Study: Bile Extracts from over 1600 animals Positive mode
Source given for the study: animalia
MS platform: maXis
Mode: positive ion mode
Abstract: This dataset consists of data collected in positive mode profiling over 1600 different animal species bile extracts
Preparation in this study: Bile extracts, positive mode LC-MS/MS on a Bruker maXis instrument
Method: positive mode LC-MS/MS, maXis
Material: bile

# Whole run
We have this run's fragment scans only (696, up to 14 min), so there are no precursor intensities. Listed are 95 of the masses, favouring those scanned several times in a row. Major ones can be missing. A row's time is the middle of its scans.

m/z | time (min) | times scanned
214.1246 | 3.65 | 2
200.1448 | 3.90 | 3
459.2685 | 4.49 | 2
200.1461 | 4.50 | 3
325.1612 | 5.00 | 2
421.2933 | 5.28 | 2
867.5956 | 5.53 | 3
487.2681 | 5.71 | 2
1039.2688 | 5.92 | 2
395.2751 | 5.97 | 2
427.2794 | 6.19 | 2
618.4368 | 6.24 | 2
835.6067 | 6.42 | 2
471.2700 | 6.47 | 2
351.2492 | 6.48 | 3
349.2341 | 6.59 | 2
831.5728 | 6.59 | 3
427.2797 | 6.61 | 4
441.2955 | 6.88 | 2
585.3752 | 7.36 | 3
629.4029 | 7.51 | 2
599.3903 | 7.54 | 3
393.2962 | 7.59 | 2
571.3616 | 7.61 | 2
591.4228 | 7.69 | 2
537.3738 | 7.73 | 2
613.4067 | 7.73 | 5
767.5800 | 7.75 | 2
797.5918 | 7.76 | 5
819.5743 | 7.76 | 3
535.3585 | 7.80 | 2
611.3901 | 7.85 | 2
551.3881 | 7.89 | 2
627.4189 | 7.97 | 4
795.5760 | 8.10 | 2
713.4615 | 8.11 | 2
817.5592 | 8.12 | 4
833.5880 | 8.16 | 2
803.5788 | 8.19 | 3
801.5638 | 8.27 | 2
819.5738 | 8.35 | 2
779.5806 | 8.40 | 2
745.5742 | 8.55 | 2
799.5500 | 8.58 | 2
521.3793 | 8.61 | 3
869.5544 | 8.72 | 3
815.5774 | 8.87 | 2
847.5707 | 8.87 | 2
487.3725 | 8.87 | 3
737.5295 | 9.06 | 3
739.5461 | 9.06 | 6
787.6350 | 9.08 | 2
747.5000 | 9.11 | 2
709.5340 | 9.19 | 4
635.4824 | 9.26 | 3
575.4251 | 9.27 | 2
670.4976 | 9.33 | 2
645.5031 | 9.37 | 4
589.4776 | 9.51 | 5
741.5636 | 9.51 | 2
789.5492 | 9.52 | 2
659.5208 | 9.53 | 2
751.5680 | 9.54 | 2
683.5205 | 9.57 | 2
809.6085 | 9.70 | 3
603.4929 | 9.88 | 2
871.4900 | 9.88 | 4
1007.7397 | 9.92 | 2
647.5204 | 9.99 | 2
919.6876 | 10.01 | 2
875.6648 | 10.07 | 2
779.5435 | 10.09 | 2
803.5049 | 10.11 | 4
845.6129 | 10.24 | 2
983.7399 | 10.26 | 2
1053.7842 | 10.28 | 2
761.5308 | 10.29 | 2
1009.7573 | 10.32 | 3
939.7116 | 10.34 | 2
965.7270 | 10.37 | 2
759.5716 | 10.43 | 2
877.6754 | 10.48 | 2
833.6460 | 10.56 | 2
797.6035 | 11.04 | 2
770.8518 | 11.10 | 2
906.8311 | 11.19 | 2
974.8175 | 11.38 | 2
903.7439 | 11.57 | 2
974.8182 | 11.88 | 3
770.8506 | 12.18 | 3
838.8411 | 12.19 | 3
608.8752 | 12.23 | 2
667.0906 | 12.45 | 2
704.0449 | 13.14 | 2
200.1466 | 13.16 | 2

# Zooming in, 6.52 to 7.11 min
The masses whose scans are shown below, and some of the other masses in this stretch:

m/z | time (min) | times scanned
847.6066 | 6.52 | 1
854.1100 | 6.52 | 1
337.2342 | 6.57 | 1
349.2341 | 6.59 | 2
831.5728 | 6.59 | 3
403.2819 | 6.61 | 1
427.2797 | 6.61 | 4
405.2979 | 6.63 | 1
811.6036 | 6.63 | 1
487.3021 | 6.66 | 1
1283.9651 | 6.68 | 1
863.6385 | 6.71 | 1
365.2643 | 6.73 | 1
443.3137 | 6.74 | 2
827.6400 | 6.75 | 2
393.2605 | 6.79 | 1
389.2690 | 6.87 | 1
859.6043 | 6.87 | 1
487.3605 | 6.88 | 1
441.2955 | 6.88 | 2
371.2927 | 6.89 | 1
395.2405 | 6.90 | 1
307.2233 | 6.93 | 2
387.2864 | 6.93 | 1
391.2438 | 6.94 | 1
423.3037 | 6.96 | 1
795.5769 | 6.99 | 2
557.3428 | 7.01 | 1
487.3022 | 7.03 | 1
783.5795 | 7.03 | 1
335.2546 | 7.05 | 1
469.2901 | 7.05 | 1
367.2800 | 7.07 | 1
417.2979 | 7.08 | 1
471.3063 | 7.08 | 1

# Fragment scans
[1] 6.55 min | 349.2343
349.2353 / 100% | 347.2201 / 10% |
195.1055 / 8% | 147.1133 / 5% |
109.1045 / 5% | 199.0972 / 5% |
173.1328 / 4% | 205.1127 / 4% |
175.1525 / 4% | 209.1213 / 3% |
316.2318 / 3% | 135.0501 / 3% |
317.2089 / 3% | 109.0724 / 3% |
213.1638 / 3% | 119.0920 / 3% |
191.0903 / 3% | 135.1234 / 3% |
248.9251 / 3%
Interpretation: Tentative composition C21H33O4+. A better scan would help confirm this.

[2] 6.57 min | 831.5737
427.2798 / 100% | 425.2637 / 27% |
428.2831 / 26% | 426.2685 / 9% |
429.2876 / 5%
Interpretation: Composition C50H80NaO8+; not identified further.
Assigned peaks: 425.2637 C25H38NaO4+

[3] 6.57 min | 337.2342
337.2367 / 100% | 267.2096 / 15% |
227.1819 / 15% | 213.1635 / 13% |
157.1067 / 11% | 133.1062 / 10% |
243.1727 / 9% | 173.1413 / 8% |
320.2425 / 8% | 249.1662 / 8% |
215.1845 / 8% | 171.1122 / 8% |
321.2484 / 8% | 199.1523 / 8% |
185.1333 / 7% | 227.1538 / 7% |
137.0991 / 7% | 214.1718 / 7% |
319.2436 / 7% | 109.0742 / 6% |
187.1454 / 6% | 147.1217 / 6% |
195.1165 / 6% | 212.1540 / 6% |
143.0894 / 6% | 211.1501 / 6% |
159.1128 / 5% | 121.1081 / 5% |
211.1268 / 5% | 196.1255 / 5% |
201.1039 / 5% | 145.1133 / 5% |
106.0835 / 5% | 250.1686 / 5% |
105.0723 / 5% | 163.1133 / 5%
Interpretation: Tentative composition C18H34NaO4+. Another ion of the same compound would help confirm this.

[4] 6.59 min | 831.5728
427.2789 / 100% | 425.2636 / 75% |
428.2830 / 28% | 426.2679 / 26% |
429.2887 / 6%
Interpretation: Composition C50H80NaO8+; not identified further.
Assigned peaks: 425.2636 C25H38NaO4+ | 427.2789 C25H40NaO4+

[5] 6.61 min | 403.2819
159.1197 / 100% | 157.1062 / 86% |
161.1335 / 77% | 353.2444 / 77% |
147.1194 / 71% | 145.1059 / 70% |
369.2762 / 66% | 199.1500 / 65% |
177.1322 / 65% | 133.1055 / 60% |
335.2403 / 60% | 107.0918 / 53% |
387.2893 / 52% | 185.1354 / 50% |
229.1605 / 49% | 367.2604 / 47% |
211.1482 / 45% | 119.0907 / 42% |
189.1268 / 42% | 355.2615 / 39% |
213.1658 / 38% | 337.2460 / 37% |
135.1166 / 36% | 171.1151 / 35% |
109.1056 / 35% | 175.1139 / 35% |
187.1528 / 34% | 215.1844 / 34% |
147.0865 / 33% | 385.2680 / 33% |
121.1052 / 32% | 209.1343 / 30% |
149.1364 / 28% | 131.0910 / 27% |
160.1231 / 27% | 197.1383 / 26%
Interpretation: C25H39O4+; most likely C25H38O4 as [M+H]+. No structure assigned. Much of the strong signal is not assigned to this ion.

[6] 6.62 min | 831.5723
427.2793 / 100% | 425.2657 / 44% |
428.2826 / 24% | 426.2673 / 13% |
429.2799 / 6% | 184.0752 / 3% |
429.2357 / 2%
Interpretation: Composition C50H80NaO8+; not identified further.
Assigned peaks: 427.2793 C25H40NaO4+

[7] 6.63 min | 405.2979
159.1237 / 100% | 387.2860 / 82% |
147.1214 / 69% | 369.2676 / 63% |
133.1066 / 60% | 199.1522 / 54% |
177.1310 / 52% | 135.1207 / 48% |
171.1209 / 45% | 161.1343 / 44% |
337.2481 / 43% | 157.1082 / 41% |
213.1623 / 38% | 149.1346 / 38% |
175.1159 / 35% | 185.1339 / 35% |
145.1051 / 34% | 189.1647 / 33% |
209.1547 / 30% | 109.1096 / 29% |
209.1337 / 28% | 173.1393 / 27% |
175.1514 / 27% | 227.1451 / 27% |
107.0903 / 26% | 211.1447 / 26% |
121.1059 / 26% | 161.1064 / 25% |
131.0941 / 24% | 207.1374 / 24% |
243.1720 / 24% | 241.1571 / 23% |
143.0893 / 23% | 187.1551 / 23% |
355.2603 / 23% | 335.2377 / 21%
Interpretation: Composition C25H41O4+; not identified further. Much of the strong signal is not assigned to this ion.

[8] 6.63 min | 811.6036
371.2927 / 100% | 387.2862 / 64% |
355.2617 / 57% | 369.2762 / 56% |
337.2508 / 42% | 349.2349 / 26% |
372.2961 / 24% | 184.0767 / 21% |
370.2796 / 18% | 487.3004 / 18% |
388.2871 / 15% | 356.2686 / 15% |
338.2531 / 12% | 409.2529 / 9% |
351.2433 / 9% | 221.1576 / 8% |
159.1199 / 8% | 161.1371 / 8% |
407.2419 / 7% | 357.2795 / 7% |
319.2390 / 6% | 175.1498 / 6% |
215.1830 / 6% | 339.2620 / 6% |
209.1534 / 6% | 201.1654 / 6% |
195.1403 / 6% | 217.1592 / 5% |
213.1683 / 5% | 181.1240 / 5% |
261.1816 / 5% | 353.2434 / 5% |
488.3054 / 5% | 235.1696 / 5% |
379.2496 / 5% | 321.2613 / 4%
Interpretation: Tentative composition C44H86NNaO8P+. What was isolated is the M+1 isotope of that ion.

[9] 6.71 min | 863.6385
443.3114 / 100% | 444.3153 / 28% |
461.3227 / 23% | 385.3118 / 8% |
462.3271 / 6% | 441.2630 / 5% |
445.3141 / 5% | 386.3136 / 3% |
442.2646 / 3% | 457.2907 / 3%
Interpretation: Composition C52H88NaO8+; not identified further.
Assigned peaks: 385.3118 C26H41O2+

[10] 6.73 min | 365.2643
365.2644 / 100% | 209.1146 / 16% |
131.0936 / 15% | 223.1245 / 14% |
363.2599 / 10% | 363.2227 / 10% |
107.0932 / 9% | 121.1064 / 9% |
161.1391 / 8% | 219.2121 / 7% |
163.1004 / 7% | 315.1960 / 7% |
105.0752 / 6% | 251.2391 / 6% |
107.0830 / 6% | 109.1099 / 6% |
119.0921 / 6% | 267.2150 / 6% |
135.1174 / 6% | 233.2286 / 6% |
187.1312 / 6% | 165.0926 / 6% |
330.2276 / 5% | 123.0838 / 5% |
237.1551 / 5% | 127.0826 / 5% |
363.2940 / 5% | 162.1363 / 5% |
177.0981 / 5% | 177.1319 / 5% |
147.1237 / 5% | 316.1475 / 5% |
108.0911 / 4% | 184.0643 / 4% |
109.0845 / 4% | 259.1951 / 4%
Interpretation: Tentative composition C20H38NaO4+. Another ion of the same compound would help confirm this.

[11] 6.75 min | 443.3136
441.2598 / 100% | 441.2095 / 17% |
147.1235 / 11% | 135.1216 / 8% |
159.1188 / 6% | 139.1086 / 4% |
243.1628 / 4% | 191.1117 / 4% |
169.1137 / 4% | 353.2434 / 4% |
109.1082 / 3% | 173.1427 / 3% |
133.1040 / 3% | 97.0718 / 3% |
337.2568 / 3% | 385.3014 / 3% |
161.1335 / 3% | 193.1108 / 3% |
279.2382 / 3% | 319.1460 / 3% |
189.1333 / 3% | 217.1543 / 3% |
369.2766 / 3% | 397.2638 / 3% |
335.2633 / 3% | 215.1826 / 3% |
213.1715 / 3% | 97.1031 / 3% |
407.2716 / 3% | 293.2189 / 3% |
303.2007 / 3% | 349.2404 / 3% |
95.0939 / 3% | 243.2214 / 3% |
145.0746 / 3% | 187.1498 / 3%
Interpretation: Tentative composition C28H43O4+. A better scan would help confirm this.

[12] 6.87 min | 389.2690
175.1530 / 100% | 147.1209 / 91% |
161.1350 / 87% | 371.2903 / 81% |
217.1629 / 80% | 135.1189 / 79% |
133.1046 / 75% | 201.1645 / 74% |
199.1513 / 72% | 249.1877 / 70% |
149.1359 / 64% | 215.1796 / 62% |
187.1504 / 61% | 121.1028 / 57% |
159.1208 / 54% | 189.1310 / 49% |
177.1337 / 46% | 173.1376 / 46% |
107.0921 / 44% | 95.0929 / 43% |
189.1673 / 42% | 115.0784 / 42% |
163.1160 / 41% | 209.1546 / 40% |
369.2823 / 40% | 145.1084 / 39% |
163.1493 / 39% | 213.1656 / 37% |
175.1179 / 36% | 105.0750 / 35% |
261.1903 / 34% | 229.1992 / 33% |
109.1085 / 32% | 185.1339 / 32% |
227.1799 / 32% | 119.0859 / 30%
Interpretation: Tentative composition C24H37O4+. Much of the strong signal is not assigned to this ion.

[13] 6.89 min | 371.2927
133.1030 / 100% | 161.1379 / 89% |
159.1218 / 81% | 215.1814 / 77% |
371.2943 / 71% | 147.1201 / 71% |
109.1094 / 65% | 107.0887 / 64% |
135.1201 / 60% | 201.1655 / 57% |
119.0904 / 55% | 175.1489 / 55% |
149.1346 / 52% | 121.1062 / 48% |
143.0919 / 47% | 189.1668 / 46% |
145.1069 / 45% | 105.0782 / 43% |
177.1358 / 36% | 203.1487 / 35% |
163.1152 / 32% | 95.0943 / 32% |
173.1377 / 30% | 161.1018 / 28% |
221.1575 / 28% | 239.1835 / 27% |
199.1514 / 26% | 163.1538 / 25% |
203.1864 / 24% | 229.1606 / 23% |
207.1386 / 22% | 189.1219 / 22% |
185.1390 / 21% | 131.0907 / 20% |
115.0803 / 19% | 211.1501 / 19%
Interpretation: Low-mass fragments fit 163.1538 C6H19N4O+, 145.1069 C5H13N4O+. Formula: undetermined. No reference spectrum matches.

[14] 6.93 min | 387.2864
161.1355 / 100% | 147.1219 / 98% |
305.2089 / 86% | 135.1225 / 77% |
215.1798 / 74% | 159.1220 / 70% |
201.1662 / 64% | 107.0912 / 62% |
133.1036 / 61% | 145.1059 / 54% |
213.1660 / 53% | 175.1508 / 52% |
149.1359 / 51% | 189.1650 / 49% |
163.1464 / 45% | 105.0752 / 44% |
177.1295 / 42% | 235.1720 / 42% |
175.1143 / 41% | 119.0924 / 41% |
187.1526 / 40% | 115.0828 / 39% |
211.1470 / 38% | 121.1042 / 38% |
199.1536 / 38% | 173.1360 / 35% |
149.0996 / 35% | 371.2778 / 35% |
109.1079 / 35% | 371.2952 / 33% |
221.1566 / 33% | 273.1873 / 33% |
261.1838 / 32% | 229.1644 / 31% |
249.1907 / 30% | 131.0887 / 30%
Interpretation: Tentative composition C25H39O3+. Much of the strong signal is not assigned to this ion.

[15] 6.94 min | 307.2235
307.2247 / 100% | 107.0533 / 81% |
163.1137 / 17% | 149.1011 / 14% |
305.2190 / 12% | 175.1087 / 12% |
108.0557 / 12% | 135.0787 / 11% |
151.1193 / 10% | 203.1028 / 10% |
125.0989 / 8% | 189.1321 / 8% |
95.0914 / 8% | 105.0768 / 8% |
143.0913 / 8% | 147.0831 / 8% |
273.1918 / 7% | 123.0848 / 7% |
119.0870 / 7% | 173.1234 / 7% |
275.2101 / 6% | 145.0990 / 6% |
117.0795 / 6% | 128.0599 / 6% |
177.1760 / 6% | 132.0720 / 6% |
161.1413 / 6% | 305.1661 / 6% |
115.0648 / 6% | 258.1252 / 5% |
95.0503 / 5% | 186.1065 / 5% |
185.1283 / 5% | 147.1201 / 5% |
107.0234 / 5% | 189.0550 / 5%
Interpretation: Tentative composition C19H31O3+. A better scan would help confirm this. Much of the strong signal is not assigned to this ion.

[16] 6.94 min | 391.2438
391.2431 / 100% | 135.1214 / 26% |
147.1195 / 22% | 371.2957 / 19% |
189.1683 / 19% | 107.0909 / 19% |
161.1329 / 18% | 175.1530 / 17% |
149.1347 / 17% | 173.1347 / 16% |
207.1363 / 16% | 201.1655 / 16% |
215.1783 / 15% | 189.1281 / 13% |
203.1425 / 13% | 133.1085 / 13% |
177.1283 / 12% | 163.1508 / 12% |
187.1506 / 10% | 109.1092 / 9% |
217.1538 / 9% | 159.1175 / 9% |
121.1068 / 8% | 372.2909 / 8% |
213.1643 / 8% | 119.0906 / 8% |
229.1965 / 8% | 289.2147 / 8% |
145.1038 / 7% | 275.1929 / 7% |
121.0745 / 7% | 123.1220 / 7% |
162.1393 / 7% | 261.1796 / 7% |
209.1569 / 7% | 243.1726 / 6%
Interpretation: Low-mass fragments fit 161.1329 C12H17+, 159.1175 C12H15+. Formula: undetermined. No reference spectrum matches.

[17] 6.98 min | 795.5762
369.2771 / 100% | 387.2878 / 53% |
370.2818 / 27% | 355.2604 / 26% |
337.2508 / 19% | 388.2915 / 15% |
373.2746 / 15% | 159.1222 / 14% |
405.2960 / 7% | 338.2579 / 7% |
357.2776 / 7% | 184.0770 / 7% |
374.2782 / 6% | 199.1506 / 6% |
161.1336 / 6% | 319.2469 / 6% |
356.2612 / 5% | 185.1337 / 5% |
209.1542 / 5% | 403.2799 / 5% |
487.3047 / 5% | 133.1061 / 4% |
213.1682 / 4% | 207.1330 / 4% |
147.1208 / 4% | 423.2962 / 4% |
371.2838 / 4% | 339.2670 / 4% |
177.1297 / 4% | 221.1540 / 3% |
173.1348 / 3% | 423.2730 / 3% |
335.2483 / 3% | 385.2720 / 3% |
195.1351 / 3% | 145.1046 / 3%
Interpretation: Tentative composition C45H81NO8P+. What was isolated is the M+1 isotope of that ion.

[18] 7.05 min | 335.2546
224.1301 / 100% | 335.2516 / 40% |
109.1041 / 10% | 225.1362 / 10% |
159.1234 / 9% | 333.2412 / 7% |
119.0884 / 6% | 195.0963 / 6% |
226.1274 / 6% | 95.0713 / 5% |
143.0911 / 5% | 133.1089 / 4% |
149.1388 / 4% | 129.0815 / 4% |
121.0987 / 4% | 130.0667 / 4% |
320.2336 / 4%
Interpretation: Tentative composition C21H35O3+. A better scan would help confirm this. Much of the strong signal is not assigned to this ion.

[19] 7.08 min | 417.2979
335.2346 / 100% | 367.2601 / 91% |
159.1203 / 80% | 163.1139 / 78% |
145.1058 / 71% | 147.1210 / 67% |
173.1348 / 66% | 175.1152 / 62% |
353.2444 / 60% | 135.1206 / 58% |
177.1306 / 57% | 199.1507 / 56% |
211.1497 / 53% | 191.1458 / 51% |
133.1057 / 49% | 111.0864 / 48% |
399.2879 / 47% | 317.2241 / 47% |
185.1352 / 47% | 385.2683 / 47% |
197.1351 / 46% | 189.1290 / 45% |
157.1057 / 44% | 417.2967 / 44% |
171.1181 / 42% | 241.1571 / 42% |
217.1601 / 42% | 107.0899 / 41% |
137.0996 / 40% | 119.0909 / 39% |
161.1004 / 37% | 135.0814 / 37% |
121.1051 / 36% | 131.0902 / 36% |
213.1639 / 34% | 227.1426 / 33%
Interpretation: Composition C26H41O4+; not identified further. Much of the strong signal is not assigned to this ion.

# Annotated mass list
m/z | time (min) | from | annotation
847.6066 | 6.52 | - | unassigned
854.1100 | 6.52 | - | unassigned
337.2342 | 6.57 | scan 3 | tentatively C18H34NaO4+
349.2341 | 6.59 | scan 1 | tentatively C21H33O4+
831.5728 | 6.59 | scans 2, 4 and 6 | C50H80NaO8+
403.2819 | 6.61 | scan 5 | probably C25H38O4 [M+H]+ (the spectrum may be mixed)
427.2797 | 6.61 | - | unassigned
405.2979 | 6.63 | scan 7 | probably C25H41O4+ (the spectrum may be mixed)
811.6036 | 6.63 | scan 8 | perhaps an isotope peak of C44H86NNaO8P+
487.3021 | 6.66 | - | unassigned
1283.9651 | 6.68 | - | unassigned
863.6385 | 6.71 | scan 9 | C52H88NaO8+
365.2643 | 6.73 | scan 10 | tentatively C20H38NaO4+
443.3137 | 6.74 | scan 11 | tentatively C28H43O4+
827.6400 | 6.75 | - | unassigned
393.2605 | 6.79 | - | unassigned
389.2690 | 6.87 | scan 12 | tentatively C24H37O4+ (the spectrum may be mixed)
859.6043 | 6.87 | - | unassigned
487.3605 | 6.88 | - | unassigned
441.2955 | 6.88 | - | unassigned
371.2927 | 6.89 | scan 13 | unassigned
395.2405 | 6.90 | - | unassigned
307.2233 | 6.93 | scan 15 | tentatively C19H31O3+ (the spectrum may be mixed)
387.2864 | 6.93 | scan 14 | tentatively C25H39O3+ (the spectrum may be mixed)
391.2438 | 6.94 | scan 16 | unassigned
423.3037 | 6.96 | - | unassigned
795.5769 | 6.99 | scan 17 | perhaps an isotope peak of C45H81NO8P+
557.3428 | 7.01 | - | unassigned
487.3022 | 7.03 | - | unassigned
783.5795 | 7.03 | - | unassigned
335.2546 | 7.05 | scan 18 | tentatively C21H35O3+ (the spectrum may be mixed)
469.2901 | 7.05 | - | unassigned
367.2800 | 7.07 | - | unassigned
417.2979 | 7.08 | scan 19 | probably C26H41O4+ (the spectrum may be mixed)
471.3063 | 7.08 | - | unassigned